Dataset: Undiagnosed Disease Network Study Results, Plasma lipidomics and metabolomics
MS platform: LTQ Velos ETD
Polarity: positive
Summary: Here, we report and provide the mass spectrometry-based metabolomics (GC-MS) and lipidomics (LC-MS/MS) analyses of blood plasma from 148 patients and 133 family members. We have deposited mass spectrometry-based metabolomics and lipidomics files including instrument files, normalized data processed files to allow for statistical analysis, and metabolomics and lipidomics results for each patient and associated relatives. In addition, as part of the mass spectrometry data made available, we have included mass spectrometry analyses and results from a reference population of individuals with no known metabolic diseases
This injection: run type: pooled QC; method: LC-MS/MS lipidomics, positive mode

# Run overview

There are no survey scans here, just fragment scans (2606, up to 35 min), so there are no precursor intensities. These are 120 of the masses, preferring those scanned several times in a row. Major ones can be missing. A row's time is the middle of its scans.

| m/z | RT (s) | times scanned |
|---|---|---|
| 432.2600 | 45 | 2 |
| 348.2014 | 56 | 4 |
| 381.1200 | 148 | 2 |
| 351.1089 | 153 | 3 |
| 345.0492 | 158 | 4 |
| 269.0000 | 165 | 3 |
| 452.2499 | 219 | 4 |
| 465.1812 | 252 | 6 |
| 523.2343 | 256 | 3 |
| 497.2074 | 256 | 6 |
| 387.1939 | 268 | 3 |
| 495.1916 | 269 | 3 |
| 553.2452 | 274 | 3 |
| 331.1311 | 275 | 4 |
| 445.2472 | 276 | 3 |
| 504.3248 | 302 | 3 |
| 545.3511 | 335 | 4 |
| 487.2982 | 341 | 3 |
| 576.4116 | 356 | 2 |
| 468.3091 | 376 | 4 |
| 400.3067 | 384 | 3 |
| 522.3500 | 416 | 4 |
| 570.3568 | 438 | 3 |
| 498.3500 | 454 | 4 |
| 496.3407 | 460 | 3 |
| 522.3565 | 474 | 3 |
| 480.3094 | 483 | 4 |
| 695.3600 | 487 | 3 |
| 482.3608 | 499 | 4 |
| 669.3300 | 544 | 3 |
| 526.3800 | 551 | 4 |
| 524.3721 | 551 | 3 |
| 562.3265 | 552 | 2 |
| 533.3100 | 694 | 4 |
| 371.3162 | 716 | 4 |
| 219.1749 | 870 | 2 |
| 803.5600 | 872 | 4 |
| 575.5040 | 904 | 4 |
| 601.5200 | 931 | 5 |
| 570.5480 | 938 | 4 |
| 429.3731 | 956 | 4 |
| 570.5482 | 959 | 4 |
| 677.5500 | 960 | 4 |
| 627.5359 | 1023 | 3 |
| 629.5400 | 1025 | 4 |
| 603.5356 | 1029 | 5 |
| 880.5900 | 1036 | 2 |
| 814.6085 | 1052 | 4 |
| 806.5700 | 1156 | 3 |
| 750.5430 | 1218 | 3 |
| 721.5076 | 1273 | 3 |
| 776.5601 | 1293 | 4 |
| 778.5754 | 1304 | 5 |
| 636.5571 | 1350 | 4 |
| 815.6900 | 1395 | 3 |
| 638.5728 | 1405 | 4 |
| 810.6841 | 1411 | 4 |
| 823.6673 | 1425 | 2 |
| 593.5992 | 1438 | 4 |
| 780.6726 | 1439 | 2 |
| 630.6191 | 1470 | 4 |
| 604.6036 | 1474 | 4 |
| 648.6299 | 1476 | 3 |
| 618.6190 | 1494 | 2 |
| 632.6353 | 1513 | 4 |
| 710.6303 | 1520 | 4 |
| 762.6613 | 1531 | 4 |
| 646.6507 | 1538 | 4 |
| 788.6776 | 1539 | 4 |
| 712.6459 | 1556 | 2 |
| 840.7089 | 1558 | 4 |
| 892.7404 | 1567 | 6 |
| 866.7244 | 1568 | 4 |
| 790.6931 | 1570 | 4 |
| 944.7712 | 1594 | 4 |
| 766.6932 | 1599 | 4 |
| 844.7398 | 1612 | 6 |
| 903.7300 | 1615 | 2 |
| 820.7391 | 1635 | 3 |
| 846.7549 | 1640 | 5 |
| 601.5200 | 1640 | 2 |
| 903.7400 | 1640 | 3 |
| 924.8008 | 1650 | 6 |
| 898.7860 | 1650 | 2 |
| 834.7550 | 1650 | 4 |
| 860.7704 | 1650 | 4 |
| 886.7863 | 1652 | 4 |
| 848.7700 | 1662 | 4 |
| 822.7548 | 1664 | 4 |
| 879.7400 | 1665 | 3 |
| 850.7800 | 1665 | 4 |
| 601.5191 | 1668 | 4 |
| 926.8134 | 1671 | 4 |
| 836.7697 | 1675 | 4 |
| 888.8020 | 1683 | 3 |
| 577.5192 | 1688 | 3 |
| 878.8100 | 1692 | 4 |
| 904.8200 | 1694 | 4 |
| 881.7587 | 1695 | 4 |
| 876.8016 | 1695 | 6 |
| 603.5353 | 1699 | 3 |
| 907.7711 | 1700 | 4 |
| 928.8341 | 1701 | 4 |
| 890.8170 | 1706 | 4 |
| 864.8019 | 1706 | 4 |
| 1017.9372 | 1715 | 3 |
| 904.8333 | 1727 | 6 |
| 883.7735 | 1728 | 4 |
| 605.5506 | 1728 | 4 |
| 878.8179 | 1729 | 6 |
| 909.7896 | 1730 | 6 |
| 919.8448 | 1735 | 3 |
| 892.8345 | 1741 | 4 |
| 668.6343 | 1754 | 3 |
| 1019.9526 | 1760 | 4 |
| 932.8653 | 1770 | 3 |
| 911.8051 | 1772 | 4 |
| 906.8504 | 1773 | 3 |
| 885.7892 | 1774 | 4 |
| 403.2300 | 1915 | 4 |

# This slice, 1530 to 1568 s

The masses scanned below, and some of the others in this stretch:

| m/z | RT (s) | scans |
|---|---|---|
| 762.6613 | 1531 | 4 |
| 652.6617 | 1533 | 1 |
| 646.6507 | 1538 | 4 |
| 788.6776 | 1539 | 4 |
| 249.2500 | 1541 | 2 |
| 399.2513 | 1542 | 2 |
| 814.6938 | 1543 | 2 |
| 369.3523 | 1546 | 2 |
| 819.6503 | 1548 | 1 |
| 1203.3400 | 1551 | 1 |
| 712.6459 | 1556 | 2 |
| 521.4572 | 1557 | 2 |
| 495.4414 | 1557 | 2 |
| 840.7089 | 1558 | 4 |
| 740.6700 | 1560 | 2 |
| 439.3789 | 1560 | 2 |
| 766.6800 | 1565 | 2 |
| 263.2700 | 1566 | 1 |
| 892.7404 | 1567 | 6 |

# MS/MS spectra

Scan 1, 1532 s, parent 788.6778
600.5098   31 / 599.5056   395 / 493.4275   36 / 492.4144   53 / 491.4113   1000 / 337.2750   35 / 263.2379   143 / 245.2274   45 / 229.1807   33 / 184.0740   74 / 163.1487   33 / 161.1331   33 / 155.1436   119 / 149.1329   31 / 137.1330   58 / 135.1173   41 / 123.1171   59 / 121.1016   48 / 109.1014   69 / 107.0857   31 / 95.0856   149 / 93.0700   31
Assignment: Level 3: TG 46:4 | C49H86O6 | [M+NH4]+.
Peak assignments: m/z 95.0856 C7H11+; m/z 109.1014 C8H13+; m/z 121.1016 C9H13+; m/z 123.1171 C9H15+; m/z 135.1173 C10H15+; m/z 137.1330 C10H17+; m/z 155.1436 C10H19O+; m/z 245.2274 C18H29+; m/z 263.2379 C18H31O+; m/z 491.4113 C31H55O4+; m/z 599.5056 C39H67O4+

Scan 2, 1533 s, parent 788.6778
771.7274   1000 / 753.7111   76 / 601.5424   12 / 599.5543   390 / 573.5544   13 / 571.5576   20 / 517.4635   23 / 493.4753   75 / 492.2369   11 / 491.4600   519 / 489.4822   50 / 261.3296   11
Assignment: Tentative composition C49H90NO6+. A better scan would help confirm this. Some main peaks are unassigned, so the spectrum may be mixed.

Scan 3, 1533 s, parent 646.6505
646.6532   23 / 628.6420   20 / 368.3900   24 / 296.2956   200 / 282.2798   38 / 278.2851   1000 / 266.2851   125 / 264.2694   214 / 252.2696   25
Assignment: Composition C43H84NO2+; not identified further. Estimated probability 0.99. Class: Sphingolipids.
Peak assignments: m/z 264.2694 C18H34N+; m/z 266.2851 C18H36N+; m/z 278.2851 C19H36N+; m/z 296.2956 C19H38NO+; m/z 646.6532 precursor

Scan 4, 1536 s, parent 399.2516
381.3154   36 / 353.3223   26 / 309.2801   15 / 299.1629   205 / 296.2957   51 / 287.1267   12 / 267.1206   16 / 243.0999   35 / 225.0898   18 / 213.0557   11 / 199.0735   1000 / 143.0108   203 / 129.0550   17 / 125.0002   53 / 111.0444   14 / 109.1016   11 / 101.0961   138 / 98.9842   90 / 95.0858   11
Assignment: Formula C18H39O7P, ion [M+H]+. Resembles Tri(butoxyethyl)phosphate (CCCCOCCOP(=O)(OCCOCCCC)OCCOCCCC) but not peak for peak; possibly an isomer.
Peak assignments: m/z 98.9842 H4O4P+; m/z 101.0961 C6H13O+; m/z 125.0002 C2H6O4P+; m/z 143.0108 C2H8O5P+; m/z 199.0735 C6H16O5P+; m/z 225.0898 C8H18O5P+; m/z 243.0999 C8H20O6P+; m/z 299.1629 C12H28O6P+

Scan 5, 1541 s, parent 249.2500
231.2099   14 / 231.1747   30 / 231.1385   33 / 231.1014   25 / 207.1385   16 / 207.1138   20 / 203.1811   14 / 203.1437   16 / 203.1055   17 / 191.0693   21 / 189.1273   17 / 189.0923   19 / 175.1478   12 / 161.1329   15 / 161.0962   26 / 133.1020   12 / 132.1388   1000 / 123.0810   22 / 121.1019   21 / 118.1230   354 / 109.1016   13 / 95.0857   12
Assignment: No confident match or formula.

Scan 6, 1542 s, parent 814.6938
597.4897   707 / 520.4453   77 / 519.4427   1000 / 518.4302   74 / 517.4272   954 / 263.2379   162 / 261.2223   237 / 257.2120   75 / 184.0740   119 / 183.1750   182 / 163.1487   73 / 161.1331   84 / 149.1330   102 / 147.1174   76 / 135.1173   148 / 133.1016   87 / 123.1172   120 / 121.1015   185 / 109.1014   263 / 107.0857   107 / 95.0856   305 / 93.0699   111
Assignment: [M+NH4]+ of TG 48:5, C51H88O6 (rule-based lipid annotation).
Peak assignments: m/z 93.0699 C7H9+; m/z 95.0856 C7H11+; m/z 107.0857 C8H11+; m/z 109.1014 C8H13+; m/z 121.1015 C9H13+; m/z 123.1172 C9H15+; m/z 133.1016 C10H13+; m/z 135.1173 C10H15+; m/z 147.1174 C11H15+; m/z 149.1330 C11H17+; m/z 161.1331 C12H17+; m/z 163.1487 C12H19+; m/z 183.1750 C12H23O+; m/z 257.2120 C15H29O3+; m/z 261.2223 C18H29O+; m/z 263.2379 C18H31O+; m/z 517.4272 C33H57O4+; m/z 519.4427 C33H59O4+; m/z 597.4897 C39H65O4+

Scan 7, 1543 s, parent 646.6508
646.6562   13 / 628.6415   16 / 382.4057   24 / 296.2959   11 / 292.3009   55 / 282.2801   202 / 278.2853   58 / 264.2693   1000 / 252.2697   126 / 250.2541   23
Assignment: ceramide; Cer 18:1;O2/25:0; C43H85NO3; [M+H-H2O]+. Double-bond positions are not determined.
Peak assignments: m/z 252.2697 C17H34N+; m/z 264.2693 C18H34N+; m/z 278.2853 C19H36N+; m/z 282.2801 C18H36NO+; m/z 292.3009 C20H38N+; m/z 646.6562 precursor

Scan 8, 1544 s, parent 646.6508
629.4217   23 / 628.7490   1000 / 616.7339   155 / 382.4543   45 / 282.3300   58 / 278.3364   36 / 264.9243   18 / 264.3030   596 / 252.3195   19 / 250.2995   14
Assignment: Likely inorganic or metal-containing ion. A better scan would help confirm this. Estimated probability 0.78.

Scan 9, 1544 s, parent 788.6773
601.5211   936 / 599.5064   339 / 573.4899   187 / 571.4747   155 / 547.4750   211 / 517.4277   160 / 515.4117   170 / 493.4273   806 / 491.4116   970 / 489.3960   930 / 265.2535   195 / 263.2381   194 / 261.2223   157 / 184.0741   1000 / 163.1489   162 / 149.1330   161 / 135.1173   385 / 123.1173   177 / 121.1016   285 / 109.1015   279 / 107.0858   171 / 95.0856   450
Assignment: Lipid: TG 46:4 (C49H86O6, [M+NH4]+). Only the total of carbons and double bonds is known.
Peak assignments: m/z 95.0856 C7H11+; m/z 107.0858 C8H11+; m/z 109.1015 C8H13+; m/z 121.1016 C9H13+; m/z 123.1173 C9H15+; m/z 135.1173 C10H15+; m/z 149.1330 C11H17+; m/z 163.1489 C12H19+; m/z 261.2223 C18H29O+; m/z 263.2381 C18H31O+; m/z 265.2535 C18H33O+; m/z 489.3960 C31H53O4+; m/z 491.4116 C31H55O4+; m/z 493.4273 C31H57O4+; m/z 515.4117 C33H55O4+; m/z 517.4277 C33H57O4+; m/z 547.4750 C35H63O4+; m/z 571.4747 C37H63O4+; m/z 573.4899 C37H65O4+; m/z 599.5064 C39H67O4+; m/z 601.5211 C39H69O4+

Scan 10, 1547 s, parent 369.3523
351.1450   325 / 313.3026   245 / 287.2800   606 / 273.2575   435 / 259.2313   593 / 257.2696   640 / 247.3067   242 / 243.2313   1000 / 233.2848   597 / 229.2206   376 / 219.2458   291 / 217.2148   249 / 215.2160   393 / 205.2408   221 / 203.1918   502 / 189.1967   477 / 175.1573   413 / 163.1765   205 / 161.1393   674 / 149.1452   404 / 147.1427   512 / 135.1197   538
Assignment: Tentative composition C27H45+. A better scan would help confirm this. Some main peaks are unassigned, so the spectrum may be mixed.

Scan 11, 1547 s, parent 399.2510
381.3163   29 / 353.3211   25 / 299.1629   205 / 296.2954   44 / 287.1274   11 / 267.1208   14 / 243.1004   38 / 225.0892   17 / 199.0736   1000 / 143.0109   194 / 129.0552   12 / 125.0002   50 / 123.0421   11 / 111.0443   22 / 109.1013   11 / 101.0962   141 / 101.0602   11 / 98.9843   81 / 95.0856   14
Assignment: C18H39O7P, [M+H]+: Tri(butoxyethyl)phosphate or an isomer (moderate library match). C(C)CCOCCOP(=O)(OCCOCCCC)OCCOCCCC.
Peak assignments: m/z 98.9843 H4O4P+; m/z 101.0962 C6H13O+; m/z 125.0002 C2H6O4P+; m/z 143.0109 C2H8O5P+; m/z 199.0736 C6H16O5P+; m/z 225.0892 C8H18O5P+; m/z 243.1004 C8H20O6P+; m/z 299.1629 C12H28O6P+

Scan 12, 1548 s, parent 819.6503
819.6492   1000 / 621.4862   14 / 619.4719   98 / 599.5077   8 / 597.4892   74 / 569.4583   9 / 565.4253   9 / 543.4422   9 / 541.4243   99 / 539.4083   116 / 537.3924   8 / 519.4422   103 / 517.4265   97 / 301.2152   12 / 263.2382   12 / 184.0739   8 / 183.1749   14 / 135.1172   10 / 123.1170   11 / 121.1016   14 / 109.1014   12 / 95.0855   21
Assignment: C51H88NaO6+; most likely C51H88O6 as [M+Na]+. No structure assigned. Estimated probability 0.93. Class: Glycerolipids.
Peak assignments: m/z 95.0855 C7H11+; m/z 109.1014 C8H13+; m/z 121.1016 C9H13+; m/z 123.1170 C9H15+; m/z 135.1172 C10H15+; m/z 183.1749 C12H23O+; m/z 263.2382 C18H31O+; m/z 301.2152 C18H30NaO2+; m/z 517.4265 C33H57O4+; m/z 519.4422 C33H59O4+; m/z 569.4583 C37H61O4+; m/z 599.5077 C39H67O4+; m/z 619.4719 C39H64NaO4+; m/z 819.6492 precursor

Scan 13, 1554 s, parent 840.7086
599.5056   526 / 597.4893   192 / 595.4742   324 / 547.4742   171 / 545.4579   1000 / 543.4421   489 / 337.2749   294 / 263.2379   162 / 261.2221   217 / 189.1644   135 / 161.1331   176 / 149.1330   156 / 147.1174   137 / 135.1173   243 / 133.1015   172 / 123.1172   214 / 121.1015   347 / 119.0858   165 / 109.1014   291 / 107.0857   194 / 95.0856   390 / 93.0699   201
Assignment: [M+NH4]+ of TG 50:6, C53H90O6 (rule-based lipid annotation).
Peak assignments: m/z 93.0699 C7H9+; m/z 95.0856 C7H11+; m/z 107.0857 C8H11+; m/z 109.1014 C8H13+; m/z 119.0858 C9H11+; m/z 121.1015 C9H13+; m/z 123.1172 C9H15+; m/z 133.1015 C10H13+; m/z 135.1173 C10H15+; m/z 147.1174 C11H15+; m/z 149.1330 C11H17+; m/z 161.1331 C12H17+; m/z 189.1644 C14H21+; m/z 261.2221 C18H29O+; m/z 263.2379 C18H31O+; m/z 337.2749 C21H37O3+; m/z 543.4421 C35H59O4+; m/z 545.4579 C35H61O4+; m/z 547.4742 C35H63O4+; m/z 595.4742 C39H63O4+; m/z 597.4893 C39H65O4+; m/z 599.5056 C39H67O4+

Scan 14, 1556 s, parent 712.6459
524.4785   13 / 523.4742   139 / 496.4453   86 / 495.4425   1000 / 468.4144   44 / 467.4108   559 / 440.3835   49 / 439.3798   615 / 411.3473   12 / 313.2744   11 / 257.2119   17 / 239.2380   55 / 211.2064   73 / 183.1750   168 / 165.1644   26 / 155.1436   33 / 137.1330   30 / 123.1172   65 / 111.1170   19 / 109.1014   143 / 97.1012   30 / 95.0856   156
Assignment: Lipid: TG 40:0 (C43H82O6, [M+NH4]+).
Peak assignments: m/z 95.0856 C7H11+; m/z 109.1014 C8H13+; m/z 123.1172 C9H15+; m/z 183.1750 C12H23O+; m/z 211.2064 C14H27O+; m/z 239.2380 C16H31O+; m/z 439.3798 C27H51O4+; m/z 467.4108 C29H55O4+; m/z 495.4425 C31H59O4+; m/z 523.4742 C33H63O4+

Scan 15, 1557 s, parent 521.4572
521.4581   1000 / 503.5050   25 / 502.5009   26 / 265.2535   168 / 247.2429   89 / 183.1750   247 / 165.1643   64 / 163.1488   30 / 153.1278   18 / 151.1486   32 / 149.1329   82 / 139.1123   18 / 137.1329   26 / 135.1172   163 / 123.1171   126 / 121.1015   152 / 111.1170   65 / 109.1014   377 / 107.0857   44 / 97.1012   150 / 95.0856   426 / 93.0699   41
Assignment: Composition C33H61O4+; not identified further. Estimated probability 1.00. Class: Glycerolipids.
Peak assignments: m/z 93.0699 C7H9+; m/z 95.0856 C7H11+; m/z 97.1012 C7H13+; m/z 107.0857 C8H11+; m/z 109.1014 C8H13+; m/z 111.1170 C8H15+; m/z 121.1015 C9H13+; m/z 123.1171 C9H15+; m/z 135.1172 C10H15+; m/z 137.1329 C10H17+; m/z 139.1123 C9H15O+; m/z 149.1329 C11H17+; m/z 151.1486 C11H19+; m/z 153.1278 C10H17O+; m/z 163.1488 C12H19+; m/z 165.1643 C12H21+; m/z 183.1750 C12H23O+; m/z 247.2429 C18H31+; m/z 265.2535 C18H33O+; m/z 521.4581 precursor

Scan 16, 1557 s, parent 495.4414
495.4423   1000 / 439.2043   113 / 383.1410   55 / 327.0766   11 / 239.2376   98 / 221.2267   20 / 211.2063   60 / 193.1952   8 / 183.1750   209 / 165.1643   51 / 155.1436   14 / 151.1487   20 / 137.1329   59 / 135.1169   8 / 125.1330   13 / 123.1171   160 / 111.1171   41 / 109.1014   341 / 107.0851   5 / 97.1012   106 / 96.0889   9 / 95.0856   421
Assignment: Tentative composition C31H59O4+.
Peak assignments: m/z 95.0856 C7H11+; m/z 97.1012 C7H13+; m/z 109.1014 C8H13+; m/z 111.1171 C8H15+; m/z 123.1171 C9H15+; m/z 137.1329 C10H17+; m/z 151.1487 C11H19+; m/z 165.1643 C12H21+; m/z 183.1750 C12H23O+; m/z 211.2063 C14H27O+; m/z 221.2267 C16H29+; m/z 239.2376 C16H31O+; m/z 495.4423 precursor

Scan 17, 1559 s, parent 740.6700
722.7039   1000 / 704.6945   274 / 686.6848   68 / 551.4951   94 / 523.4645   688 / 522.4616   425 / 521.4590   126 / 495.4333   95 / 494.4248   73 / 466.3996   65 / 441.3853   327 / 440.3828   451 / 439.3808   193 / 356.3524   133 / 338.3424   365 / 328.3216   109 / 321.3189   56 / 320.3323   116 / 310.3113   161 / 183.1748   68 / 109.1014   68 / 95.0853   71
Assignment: Tentative composition C45H88NO6+. The selected precursor is its M+2 isotope peak.

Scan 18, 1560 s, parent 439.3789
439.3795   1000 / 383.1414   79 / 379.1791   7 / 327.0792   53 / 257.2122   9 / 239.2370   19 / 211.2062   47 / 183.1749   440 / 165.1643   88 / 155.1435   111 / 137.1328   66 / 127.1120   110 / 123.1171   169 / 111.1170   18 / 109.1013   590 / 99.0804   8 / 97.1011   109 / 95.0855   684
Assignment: Tentative composition C27H51O4+. Estimated probability 0.80. Class: Glycerolipids.
Peak assignments: m/z 95.0855 C7H11+; m/z 97.1011 C7H13+; m/z 109.1013 C8H13+; m/z 123.1171 C9H15+; m/z 127.1120 C8H15O+; m/z 137.1328 C10H17+; m/z 155.1435 C10H19O+; m/z 165.1643 C12H21+; m/z 183.1749 C12H23O+; m/z 211.2062 C14H27O+; m/z 439.3795 precursor

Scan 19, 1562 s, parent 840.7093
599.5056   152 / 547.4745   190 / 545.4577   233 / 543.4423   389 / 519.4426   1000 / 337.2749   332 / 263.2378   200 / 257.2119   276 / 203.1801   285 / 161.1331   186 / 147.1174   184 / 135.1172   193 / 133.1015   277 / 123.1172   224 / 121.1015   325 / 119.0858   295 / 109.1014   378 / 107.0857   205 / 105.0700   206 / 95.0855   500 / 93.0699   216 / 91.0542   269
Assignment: Level 3: TG 50:6 | C53H90O6 | [M+NH4]+. Sum composition; the individual chains are not resolved.
Peak assignments: m/z 91.0542 C7H7+; m/z 93.0699 C7H9+; m/z 95.0855 C7H11+; m/z 105.0700 C8H9+; m/z 107.0857 C8H11+; m/z 109.1014 C8H13+; m/z 119.0858 C9H11+; m/z 121.1015 C9H13+; m/z 123.1172 C9H15+; m/z 133.1015 C10H13+; m/z 135.1172 C10H15+; m/z 147.1174 C11H15+; m/z 161.1331 C12H17+; m/z 203.1801 C15H23+; m/z 257.2119 C15H29O3+; m/z 263.2378 C18H31O+; m/z 337.2749 C21H37O3+; m/z 519.4426 C33H59O4+; m/z 543.4423 C35H59O4+; m/z 545.4577 C35H61O4+; m/z 547.4745 C35H63O4+; m/z 599.5056 C39H67O4+

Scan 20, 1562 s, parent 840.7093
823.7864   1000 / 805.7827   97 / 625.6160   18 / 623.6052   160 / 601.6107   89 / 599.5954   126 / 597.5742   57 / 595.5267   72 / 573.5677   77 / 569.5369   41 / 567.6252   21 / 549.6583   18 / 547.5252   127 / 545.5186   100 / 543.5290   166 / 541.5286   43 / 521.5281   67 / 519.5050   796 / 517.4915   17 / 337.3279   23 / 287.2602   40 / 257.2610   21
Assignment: Tentative composition C53H94NO6+.

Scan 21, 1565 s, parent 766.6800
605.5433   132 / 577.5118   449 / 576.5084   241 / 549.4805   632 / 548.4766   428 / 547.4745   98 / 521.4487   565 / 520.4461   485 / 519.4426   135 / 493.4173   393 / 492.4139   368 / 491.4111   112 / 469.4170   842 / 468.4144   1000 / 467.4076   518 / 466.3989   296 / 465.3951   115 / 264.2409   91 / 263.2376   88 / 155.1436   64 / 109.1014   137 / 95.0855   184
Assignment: Composition C47H90NO6+; not identified further. The selected precursor is its M+2 isotope peak.

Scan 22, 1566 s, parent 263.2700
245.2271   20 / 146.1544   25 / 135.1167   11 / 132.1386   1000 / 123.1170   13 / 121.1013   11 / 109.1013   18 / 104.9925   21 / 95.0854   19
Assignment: Tentative composition C14H35N2O2+. Estimated probability 0.74.
Peak assignments: m/z 132.1386 C7H18NO+

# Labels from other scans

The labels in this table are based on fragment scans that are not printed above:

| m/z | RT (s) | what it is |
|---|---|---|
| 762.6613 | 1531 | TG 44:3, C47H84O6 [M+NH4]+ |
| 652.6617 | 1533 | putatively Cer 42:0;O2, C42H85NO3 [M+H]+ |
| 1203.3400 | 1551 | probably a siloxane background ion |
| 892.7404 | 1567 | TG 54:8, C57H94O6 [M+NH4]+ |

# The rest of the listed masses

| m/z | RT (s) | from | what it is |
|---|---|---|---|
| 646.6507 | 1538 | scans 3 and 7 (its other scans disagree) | Cer 18:1;O2/25:0, C43H85NO3 [M+H-H2O]+ |
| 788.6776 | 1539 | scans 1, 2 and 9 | TG 46:4, C49H86O6 [M+NH4]+ |
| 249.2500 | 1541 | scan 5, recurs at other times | unknown (perhaps background, or a peak's tail) |
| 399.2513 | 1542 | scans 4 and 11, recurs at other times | tentatively Tri(butoxyethyl)phosphate or an isomer, C18H39O7P [M+H]+, usually a lab contaminant (perhaps background, or a peak's tail) |
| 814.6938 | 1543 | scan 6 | TG 48:5, C51H88O6 [M+NH4]+ |
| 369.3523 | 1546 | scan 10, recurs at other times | tentatively C27H45+ (the spectrum may be mixed) (perhaps background, or a peak's tail) |
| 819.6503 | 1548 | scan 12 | probably C51H88O6 [M+Na]+ |
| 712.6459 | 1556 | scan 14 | TG 40:0, C43H82O6 [M+NH4]+ |
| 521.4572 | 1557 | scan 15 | C33H61O4+ |
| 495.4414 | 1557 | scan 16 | tentatively C31H59O4+ |
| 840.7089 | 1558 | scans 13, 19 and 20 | TG 50:6, C53H90O6 [M+NH4]+ |
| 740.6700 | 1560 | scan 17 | perhaps an isotope peak of C45H88NO6+ |
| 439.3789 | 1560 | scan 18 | tentatively C27H51O4+ |
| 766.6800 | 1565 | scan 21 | perhaps an isotope peak of C47H90NO6+ |
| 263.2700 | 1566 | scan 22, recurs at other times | tentatively C14H35N2O2+ (perhaps background, or a peak's tail) |